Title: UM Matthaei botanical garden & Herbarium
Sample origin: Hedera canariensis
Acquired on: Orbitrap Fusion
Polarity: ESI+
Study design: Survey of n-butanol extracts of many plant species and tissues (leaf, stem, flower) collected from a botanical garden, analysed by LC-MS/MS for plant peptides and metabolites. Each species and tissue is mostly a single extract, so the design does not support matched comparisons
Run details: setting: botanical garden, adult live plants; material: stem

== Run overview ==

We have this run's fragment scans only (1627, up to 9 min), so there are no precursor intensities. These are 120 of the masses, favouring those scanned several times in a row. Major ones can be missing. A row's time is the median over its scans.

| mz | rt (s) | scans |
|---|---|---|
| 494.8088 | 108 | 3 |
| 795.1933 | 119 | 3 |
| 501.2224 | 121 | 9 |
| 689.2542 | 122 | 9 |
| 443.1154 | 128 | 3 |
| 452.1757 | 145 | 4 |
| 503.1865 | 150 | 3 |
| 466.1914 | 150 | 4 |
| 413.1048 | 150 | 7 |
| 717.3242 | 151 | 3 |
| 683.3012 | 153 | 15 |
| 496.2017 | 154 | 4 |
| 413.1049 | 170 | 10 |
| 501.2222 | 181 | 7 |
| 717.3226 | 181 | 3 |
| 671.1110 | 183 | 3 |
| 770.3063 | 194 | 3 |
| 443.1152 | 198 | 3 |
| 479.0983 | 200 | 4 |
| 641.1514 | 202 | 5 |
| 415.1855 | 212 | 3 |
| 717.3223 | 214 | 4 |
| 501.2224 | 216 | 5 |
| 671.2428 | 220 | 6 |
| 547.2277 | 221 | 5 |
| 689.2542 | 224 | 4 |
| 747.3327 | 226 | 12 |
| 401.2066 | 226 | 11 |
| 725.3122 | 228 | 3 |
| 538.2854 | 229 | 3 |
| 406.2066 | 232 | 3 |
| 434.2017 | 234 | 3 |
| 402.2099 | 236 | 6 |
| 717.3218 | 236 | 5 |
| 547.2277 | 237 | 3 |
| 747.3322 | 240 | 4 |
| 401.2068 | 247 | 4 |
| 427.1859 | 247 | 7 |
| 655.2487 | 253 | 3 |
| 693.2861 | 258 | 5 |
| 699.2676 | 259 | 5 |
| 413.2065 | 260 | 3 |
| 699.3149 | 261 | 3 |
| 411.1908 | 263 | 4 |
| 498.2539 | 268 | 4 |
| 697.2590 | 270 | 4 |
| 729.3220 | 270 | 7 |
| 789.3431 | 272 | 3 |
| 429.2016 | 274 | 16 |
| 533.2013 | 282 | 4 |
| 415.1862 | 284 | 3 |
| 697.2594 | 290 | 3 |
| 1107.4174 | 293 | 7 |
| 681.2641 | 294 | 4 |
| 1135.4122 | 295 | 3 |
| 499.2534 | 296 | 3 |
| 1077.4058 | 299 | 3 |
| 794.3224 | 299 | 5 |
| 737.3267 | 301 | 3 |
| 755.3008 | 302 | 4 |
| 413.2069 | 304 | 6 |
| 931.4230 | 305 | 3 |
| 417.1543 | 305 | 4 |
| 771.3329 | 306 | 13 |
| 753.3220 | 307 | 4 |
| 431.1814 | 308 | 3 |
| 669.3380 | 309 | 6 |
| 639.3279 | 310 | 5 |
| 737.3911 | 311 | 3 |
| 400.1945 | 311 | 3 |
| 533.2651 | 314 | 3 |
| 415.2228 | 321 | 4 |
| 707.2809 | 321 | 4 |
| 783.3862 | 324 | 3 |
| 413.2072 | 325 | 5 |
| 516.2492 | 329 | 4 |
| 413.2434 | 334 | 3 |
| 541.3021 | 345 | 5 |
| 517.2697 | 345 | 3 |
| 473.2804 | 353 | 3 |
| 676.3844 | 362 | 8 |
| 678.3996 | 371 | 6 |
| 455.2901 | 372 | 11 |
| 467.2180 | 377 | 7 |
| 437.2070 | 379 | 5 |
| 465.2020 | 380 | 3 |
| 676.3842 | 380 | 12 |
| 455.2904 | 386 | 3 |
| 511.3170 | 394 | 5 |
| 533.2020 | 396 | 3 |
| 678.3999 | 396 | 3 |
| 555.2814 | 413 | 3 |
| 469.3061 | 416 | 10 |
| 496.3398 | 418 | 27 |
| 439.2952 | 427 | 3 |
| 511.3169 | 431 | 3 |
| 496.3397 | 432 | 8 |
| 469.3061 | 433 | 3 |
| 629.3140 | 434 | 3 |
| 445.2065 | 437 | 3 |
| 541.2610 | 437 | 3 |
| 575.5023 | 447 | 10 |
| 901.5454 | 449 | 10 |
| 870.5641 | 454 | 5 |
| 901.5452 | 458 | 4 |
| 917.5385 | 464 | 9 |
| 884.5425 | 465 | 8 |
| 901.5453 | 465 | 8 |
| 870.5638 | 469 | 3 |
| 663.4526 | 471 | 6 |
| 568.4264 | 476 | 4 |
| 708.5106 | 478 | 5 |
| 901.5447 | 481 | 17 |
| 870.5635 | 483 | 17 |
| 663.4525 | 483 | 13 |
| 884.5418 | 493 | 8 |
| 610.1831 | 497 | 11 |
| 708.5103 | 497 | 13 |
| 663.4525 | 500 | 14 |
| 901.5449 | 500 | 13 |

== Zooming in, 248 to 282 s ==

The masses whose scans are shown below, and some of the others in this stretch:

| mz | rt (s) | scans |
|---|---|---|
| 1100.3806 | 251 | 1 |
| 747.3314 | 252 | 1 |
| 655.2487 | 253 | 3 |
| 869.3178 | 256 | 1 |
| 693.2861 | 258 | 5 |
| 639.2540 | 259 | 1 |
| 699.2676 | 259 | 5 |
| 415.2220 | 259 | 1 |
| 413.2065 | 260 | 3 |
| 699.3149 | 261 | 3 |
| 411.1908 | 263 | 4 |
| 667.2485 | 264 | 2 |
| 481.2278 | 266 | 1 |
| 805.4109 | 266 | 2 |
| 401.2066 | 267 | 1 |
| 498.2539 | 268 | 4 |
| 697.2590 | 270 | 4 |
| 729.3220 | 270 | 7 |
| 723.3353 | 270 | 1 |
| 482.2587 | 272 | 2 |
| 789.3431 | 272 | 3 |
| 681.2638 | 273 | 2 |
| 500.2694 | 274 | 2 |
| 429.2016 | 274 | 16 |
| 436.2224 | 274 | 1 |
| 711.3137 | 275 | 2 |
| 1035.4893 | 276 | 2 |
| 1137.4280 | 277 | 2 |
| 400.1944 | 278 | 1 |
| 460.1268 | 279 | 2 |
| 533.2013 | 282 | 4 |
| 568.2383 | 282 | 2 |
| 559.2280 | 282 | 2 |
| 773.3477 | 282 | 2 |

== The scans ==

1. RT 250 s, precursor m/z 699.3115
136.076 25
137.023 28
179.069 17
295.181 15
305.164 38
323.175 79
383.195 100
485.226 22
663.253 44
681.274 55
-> Fragments with one fitting formula: 136.076 C8H10NO+. Often a marker: 136.076 (tyrosine immonium); isomers are possible.

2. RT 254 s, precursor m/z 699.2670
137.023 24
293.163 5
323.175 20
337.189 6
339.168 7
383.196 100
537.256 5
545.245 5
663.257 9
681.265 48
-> Tentative composition C32H44NO16+. What was isolated is the M+1 isotope of that ion.

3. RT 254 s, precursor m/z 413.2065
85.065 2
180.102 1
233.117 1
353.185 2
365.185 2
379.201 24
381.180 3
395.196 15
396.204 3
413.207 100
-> C23H29N2O5+; most likely C23H28N2O5 as [M+H]+. No structure assigned.

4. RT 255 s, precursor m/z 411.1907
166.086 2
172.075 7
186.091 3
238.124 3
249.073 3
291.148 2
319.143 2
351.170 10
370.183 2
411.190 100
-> C23H27N2O5+; most likely C23H26N2O5 as [M+H]+. No structure assigned.
Fragment ions:
  166.086 C9H12NO2+
  172.075 C11H10NO+
  186.091 C12H12NO+
  291.148 C19H19N2O+
  319.143 C20H19N2O2+ (loss of C3H8O3)
  351.170 C21H23N2O3+ (loss of C2H4O2)
  411.190 C23H27N2O5+ (precursor)

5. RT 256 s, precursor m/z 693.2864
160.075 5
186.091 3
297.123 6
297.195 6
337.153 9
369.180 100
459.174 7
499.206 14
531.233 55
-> C33H45N2O14+; most likely C33H44N2O14 as [M+H]+. No structure assigned. Likely class: Organooxygen compounds.
Fragment ions:
  160.075 C10H10NO+
  297.123 C17H17N2O3+
  297.195 C19H25N2O+
  369.180 C21H25N2O4+
  459.174 C23H27N2O8+
  499.206 C26H31N2O8+
  531.233 C27H35N2O9+

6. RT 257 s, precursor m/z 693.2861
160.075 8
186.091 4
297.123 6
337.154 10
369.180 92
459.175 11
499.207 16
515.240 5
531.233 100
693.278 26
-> C33H45N2O14+; most likely C33H44N2O14 as [M+H]+. No structure assigned. Likely class: Organooxygen compounds.
Fragment ions:
  160.075 C10H10NO+
  186.091 C12H12NO+
  297.123 C17H17N2O3+
  337.154 C20H21N2O3+
  369.180 C21H25N2O4+
  459.175 C23H27N2O8+
  499.207 C26H31N2O8+
  531.233 C27H35N2O9+
  693.278 C33H45N2O14+ (precursor)

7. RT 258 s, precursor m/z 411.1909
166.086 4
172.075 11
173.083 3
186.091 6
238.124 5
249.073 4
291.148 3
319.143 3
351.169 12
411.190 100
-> C23H27N2O5+; most likely C23H26N2O5 as [M+H]+. No structure assigned.
Fragment ions:
  166.086 C9H12NO2+
  172.075 C11H10NO+
  173.083 C11H11NO+•
  186.091 C12H12NO+
  291.148 C19H19N2O+
  319.143 C20H19N2O2+ (loss of C3H8O3)
  351.169 C21H23N2O3+ (loss of C2H4O2)
  411.190 C23H27N2O5+ (precursor)

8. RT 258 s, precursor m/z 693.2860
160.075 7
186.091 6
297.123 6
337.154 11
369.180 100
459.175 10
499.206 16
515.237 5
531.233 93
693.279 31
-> C33H45N2O14+; most likely C33H44N2O14 as [M+H]+. No structure assigned. Likely class: Organooxygen compounds.
Fragment ions:
  160.075 C10H10NO+
  186.091 C12H12NO+
  297.123 C17H17N2O3+
  337.154 C20H21N2O3+
  369.180 C21H25N2O4+
  459.175 C23H27N2O8+
  499.206 C26H31N2O8+
  515.237 C27H35N2O8+
  531.233 C27H35N2O9+
  693.279 C33H45N2O14+ (precursor)

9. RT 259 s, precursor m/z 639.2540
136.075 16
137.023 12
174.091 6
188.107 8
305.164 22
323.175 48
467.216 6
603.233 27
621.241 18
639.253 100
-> Tentative composition C33H39N2O11+.
Fragment ions:
  136.075 C8H10NO+
  137.023 C7H5O3+
  174.091 C11H12NO+
  188.107 C12H14NO+
  305.164 C20H21N2O+
  323.175 C20H23N2O2+
  467.216 C26H31N2O6+
  603.233 C33H35N2O9+ (loss of 2 H2O)
  639.253 C33H39N2O11+ (precursor)

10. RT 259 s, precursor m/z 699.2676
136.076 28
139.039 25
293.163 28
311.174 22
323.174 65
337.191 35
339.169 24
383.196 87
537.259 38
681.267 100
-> Fragments with one fitting formula: 139.039 C7H7O3+, 136.076 C8H10NO+. Often a marker: 136.076 (tyrosine immonium); isomers are possible.

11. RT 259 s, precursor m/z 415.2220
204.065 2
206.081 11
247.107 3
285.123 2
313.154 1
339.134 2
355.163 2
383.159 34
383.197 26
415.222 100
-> C23H31N2O5+; most likely C23H30N2O5 as [M+H]+. No structure assigned.
Fragment ions:
  204.065 C11H10NO3+
  206.081 C11H12NO3+
  247.107 C13H15N2O3+
  285.123 C16H17N2O3+
  383.197 C22H27N2O4+ (loss of CH4O)
  415.222 C23H31N2O5+ (precursor)

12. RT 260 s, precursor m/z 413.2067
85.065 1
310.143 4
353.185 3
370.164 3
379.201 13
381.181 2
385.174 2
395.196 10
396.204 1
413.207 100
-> C23H29N2O5+; most likely C23H28N2O5 as [M+H]+. No structure assigned.
Chance of each structure for C23H28N2O5 [M+H]+:
  COc1cc2c(cc1OC)C13CC[N+]4([O-])CC(=CCO)C(CC14)C1CCC(=O)N2C13 0.13
  something else 0.87
Fragment ions:
  85.065 C5H9O+
  310.143 C19H20NO3+
  353.185 C21H25N2O3+ (loss of C2H4O2)
  370.164 C21H24NO5+ (loss of C2H5N)
  381.181 C22H25N2O4+ (loss of CH4O)
  385.174 C21H25N2O5+ (loss of C2H4)
  395.196 C23H27N2O4+ (loss of H2O)
  396.204 C23H28N2O4+•
  413.207 C23H29N2O5+ (precursor)

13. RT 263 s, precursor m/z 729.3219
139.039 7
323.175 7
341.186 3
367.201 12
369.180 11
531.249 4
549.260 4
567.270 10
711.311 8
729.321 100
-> C37H49N2O13+; most likely C37H48N2O13 as [M+H]+. No structure assigned.
Fragment ions:
  139.039 C7H7O3+
  323.175 C20H23N2O2+
  341.186 C20H25N2O3+
  367.201 C22H27N2O3+
  369.180 C21H25N2O4+
  531.249 C31H35N2O6+
  549.260 C31H37N2O7+
  567.270 C31H39N2O8+
  711.311 C37H47N2O12+ (loss of H2O)
  729.321 C37H49N2O13+ (precursor)

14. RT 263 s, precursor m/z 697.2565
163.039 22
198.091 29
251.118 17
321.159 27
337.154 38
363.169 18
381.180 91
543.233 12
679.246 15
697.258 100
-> Tentative composition C35H41N2O13+.
Fragment ions:
  163.039 C9H7O3+
  198.091 C13H12NO+
  251.118 C16H15N2O+
  321.159 C20H21N2O2+
  337.154 C20H21N2O3+
  363.169 C22H23N2O3+
  381.180 C22H25N2O4+
  543.233 C28H35N2O9+
  697.258 C35H41N2O13+ (precursor)

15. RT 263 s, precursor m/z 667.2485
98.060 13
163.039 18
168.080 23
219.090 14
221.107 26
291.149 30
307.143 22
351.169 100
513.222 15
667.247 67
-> Tentative composition C34H39N2O12+.
Fragment ions:
  98.060 C5H8NO+
  163.039 C9H7O3+
  168.080 C12H10N+
  219.090 C15H11N2+
  221.107 C15H13N2+
  291.149 C19H19N2O+
  307.143 C19H19N2O2+
  351.169 C21H23N2O3+
  513.222 C27H33N2O8+
  667.247 C34H39N2O12+ (precursor)

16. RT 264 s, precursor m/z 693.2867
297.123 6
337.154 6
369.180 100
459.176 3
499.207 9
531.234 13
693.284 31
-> C33H45N2O14+; most likely C33H44N2O14 as [M+H]+. No structure assigned.
Fragment ions:
  297.123 C17H17N2O3+
  337.154 C20H21N2O3+
  369.180 C21H25N2O4+
  499.207 C26H31N2O8+
  531.234 C27H35N2O9+
  693.284 C33H45N2O14+ (precursor)

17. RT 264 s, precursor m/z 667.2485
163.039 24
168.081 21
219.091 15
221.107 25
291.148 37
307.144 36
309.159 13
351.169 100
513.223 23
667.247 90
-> Tentative composition C34H39N2O12+.
Fragment ions:
  163.039 C9H7O3+
  168.081 C12H10N+
  219.091 C15H11N2+
  221.107 C15H13N2+
  291.148 C19H19N2O+
  307.144 C19H19N2O2+
  309.159 C19H21N2O2+
  351.169 C21H23N2O3+
  513.223 C27H33N2O8+
  667.247 C34H39N2O12+ (precursor)

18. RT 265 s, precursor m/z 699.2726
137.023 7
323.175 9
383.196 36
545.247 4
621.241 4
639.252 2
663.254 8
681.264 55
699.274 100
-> Level 4: C36H43FN2O9S | [M+H]+.
Fragment ions:
  137.023 C7H5O3+
  323.175 C20H23N2O2+
  383.196 C22H27N2O4+
  621.241 C34H38FN2O6S+ (loss of C2H6O3)
  639.252 C34H40FN2O7S+ (loss of C2H4O2)
  663.254 C36H40FN2O7S+ (loss of 2 H2O)
  681.264 C36H42FN2O8S+ (loss of H2O)
  699.274 C36H44FN2O9S+ (precursor)

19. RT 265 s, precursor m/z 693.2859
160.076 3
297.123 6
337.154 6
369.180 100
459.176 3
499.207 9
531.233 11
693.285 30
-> C33H45N2O14+; most likely C33H44N2O14 as [M+H]+. No structure assigned.
Fragment ions:
  297.123 C17H17N2O3+
  337.154 C20H21N2O3+
  369.180 C21H25N2O4+
  499.207 C26H31N2O8+
  531.233 C27H35N2O9+
  693.285 C33H45N2O14+ (precursor)

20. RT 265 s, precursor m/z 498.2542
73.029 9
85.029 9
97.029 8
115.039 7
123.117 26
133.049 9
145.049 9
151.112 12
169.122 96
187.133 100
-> C21H40NO12+; most likely C21H36O12 as [M+NH4]+. No structure assigned.
Fragment ions:
  73.029 C3H5O2+
  85.029 C4H5O2+
  97.029 C5H5O2+
  115.039 C5H7O3+
  123.117 C9H15+
  133.049 C5H9O4+
  145.049 C6H9O4+
  151.112 C10H15O+
  169.122 C10H17O2+
  187.133 C10H19O3+

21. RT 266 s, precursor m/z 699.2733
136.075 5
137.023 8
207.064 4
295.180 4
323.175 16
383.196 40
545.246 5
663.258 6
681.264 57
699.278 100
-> Precursor loses H2O to 681.264. Ranked ion formulas (unconfirmed): C36H44FN2O9S+ 0.81; C35H43N2O13+ 0.19. If right, neutral C36H43FN2O9S, [M+H]+. If C36H44FN2O9S+: assigned product ions: 681.264 C36H42FN2O8S+, 323.175 C20H23N2O2+, 137.023 C7H5O3+, 136.075 C8H10NO+.

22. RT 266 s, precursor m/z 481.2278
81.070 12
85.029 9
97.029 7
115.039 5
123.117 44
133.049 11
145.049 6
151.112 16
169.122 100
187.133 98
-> Appears at about the same time as scan 20, and the two masses fit one molecule, C21H36O12, as [M+NH4]+ there and [M+H]+ here. So this ion is probably C21H37O12+.
Fragment ions:
  81.070 C6H9+
  85.029 C4H5O2+
  97.029 C5H5O2+
  115.039 C5H7O3+
  123.117 C9H15+
  133.049 C5H9O4+
  145.049 C6H9O4+
  151.112 C10H15O+
  169.122 C10H17O2+
  187.133 C10H19O3+

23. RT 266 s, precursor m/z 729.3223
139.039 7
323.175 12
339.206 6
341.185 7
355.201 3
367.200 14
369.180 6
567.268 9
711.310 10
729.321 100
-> Tentative composition C37H49N2O13+.
Fragment ions:
  139.039 C7H7O3+
  323.175 C20H23N2O2+
  339.206 C21H27N2O2+
  341.185 C20H25N2O3+
  355.201 C21H27N2O3+
  367.200 C22H27N2O3+
  369.180 C21H25N2O4+
  567.268 C31H39N2O8+
  711.310 C37H47N2O12+ (loss of H2O)
  729.321 C37H49N2O13+ (precursor)

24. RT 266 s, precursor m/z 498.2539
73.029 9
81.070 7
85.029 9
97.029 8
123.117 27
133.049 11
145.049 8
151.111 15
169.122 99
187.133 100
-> C21H40NO12+; most likely C21H36O12 as [M+NH4]+. No structure assigned.
Fragment ions:
  73.029 C3H5O2+
  81.070 C6H9+
  85.029 C4H5O2+
  97.029 C5H5O2+
  123.117 C9H15+
  133.049 C5H9O4+
  145.049 C6H9O4+
  151.111 C10H15O+
  169.122 C10H17O2+
  187.133 C10H19O3+

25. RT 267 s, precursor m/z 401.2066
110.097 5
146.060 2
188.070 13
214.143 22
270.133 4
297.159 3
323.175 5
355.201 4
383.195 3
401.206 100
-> Tentatively CCC1CN2C(C(=O)O)Cc3c([nH]c4ccccc34)C2CC1C(CO)C(=O)OC (C22H28N2O5, [M+H]+). Likely class: Corynanthean-type alkaloids.
Chance of each structure for C22H28N2O5 [M+H]+:
  CCC1CN2C(C(=O)O)Cc3c([nH]c4ccccc34)C2CC1C(CO)C(=O)OC 0.54
  something else 0.46
Fragment ions:
  110.097 C7H12N+
  146.060 C9H8NO+
  188.070 C11H10NO2+
  214.143 C11H20NO3+
  270.133 C13H20NO5+
  297.159 C18H21N2O2+
  323.175 C20H23N2O2+ (loss of C2H6O3)
  355.201 C21H27N2O3+ (loss of CH2O2)
  401.206 C22H29N2O5+ (precursor)

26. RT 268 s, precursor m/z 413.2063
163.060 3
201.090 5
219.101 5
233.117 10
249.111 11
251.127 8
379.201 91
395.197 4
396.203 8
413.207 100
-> Tentative composition C23H29N2O5+.

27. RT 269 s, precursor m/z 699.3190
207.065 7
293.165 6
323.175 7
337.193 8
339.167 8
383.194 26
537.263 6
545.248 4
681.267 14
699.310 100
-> Not annotated.

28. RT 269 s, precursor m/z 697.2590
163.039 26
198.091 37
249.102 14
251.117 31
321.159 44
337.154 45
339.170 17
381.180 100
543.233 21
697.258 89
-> Tentative composition C35H41N2O13+.
Fragment ions:
  163.039 C9H7O3+
  198.091 C13H12NO+
  249.102 C16H13N2O+
  251.117 C16H15N2O+
  321.159 C20H21N2O2+
  337.154 C20H21N2O3+
  339.170 C20H23N2O3+
  381.180 C22H25N2O4+
  543.233 C28H35N2O9+
  697.258 C35H41N2O13+ (precursor)

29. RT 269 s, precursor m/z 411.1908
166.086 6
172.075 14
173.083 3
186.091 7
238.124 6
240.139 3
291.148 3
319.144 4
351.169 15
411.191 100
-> C23H27N2O5+; most likely C23H26N2O5 as [M+H]+. No structure assigned.
Fragment ions:
  166.086 C9H12NO2+
  172.075 C11H10NO+
  173.083 C11H11NO+•
  186.091 C12H12NO+
  240.139 C16H18NO+
  291.148 C19H19N2O+
  319.144 C20H19N2O2+ (loss of C3H8O3)
  351.169 C21H23N2O3+ (loss of C2H4O2)
  411.191 C23H27N2O5+ (precursor)

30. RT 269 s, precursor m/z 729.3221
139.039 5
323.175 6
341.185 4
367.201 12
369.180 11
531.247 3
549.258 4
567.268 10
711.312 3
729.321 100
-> C37H49N2O13+; most likely C37H48N2O13 as [M+H]+. No structure assigned.
Fragment ions:
  139.039 C7H7O3+
  323.175 C20H23N2O2+
  341.185 C20H25N2O3+
  367.201 C22H27N2O3+
  369.180 C21H25N2O4+
  531.247 C28H37NO9+•
  549.258 C31H37N2O7+
  567.268 C31H39N2O8+
  711.312 C37H47N2O12+ (loss of H2O)
  729.321 C37H49N2O13+ (precursor)

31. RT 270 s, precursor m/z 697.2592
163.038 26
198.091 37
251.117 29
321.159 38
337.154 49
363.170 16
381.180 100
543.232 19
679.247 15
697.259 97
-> Tentative composition C35H41N2O13+.
Fragment ions:
  163.038 C9H7O3+
  198.091 C13H12NO+
  251.117 C16H15N2O+
  321.159 C20H21N2O2+
  337.154 C20H21N2O3+
  363.170 C22H23N2O3+
  381.180 C22H25N2O4+
  543.232 C28H35N2O9+
  679.247 C35H39N2O12+ (loss of H2O)
  697.259 C35H41N2O13+ (precursor)

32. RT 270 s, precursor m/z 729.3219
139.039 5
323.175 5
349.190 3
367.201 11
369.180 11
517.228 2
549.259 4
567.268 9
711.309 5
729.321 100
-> C37H49N2O13+; most likely C37H48N2O13 as [M+H]+. No structure assigned.
Fragment ions:
  139.039 C7H7O3+
  323.175 C20H23N2O2+
  349.190 C22H25N2O2+
  367.201 C22H27N2O3+
  369.180 C21H25N2O4+
  517.228 C24H37O12+
  549.259 C31H37N2O7+
  567.268 C31H39N2O8+
  711.309 C37H47N2O12+ (loss of H2O)
  729.321 C37H49N2O13+ (precursor)

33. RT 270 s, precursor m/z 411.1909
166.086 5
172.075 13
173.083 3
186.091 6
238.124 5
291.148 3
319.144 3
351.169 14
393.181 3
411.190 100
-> C23H27N2O5+; most likely C23H26N2O5 as [M+H]+. No structure assigned.
Fragment ions:
  166.086 C9H12NO2+
  172.075 C11H10NO+
  173.083 C11H11NO+•
  186.091 C12H12NO+
  291.148 C19H19N2O+
  319.144 C20H19N2O2+ (loss of C3H8O3)
  351.169 C21H23N2O3+ (loss of C2H4O2)
  393.181 C23H25N2O4+ (loss of H2O)
  411.190 C23H27N2O5+ (precursor)

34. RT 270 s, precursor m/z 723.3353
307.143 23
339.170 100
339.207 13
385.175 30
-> Ranked ion formulas (unconfirmed): C39H48N4NaO8+ 0.14.

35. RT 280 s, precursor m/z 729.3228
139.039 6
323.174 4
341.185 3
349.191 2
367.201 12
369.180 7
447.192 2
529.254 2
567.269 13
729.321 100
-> C37H49N2O13+; most likely C37H48N2O13 as [M+H]+. No structure assigned.
Fragment ions:
  139.039 C7H7O3+
  323.174 C20H23N2O2+
  341.185 C20H25N2O3+
  349.191 C22H25N2O2+
  367.201 C22H27N2O3+
  369.180 C21H25N2O4+
  447.192 C26H27N2O5+
  529.254 C28H37N2O8+
  567.269 C31H39N2O8+
  729.321 C37H49N2O13+ (precursor)

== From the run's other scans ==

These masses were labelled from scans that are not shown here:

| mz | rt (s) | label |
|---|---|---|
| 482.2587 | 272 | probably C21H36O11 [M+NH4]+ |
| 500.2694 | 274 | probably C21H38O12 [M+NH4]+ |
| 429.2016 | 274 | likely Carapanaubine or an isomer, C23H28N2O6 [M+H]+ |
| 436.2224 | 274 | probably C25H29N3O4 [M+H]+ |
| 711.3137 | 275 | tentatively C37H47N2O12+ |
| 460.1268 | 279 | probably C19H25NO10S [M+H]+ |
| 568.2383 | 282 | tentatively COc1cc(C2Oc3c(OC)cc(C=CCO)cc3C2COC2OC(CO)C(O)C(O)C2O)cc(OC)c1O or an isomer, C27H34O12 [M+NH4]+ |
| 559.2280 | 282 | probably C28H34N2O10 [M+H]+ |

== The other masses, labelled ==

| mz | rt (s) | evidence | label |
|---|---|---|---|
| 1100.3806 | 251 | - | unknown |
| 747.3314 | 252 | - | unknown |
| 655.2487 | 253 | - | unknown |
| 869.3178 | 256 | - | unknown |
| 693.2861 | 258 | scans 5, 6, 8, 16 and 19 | probably C33H44N2O14 [M+H]+ |
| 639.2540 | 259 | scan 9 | tentatively C33H39N2O11+ |
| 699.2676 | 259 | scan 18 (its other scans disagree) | probably C36H43FN2O9S [M+H]+ |
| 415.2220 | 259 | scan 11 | probably C23H30N2O5 [M+H]+ |
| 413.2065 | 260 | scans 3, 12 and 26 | probably C23H28N2O5 [M+H]+ |
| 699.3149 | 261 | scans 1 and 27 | unknown |
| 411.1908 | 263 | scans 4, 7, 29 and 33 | probably C23H26N2O5 [M+H]+ |
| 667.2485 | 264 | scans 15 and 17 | tentatively C34H39N2O12+ |
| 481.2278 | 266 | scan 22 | probably C21H36O12 [M+H]+ |
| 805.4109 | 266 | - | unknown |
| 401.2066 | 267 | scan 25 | tentatively CCC1CN2C(C(=O)O)Cc3c([nH]c4ccccc34)C2CC1C(CO)C(=O)OC, C22H28N2O5 [M+H]+ |
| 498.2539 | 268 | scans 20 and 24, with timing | probably [M+NH4]+ of the molecule that gives 481.2278 (C21H36O12) |
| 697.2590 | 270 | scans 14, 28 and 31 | tentatively C35H41N2O13+ |
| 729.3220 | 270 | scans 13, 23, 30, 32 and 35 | probably C37H48N2O13 [M+H]+ |
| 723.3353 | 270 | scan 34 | unknown |
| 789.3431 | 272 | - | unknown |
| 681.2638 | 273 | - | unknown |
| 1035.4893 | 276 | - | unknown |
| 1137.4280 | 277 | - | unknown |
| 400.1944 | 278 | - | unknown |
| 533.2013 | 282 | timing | probably [M+H-H2O]+ of the molecule that gives 568.2383 (C27H34O12) |
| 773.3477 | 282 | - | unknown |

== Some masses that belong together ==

- At 266 s, 2 masses probably come from one molecule, C21H36O12: 481.2278 [M+H]+ and 498.2539 [M+NH4]+.
- At 282 s, 2 masses probably come from one molecule, tentatively COc1cc(C2Oc3c(OC)cc(C=CCO)cc3C2COC2OC(CO)C(O)C(O)C2O)cc(OC)c1O or an isomer (C27H34O12): 568.2383 [M+NH4]+ and 533.2013 [M+H-H2O]+.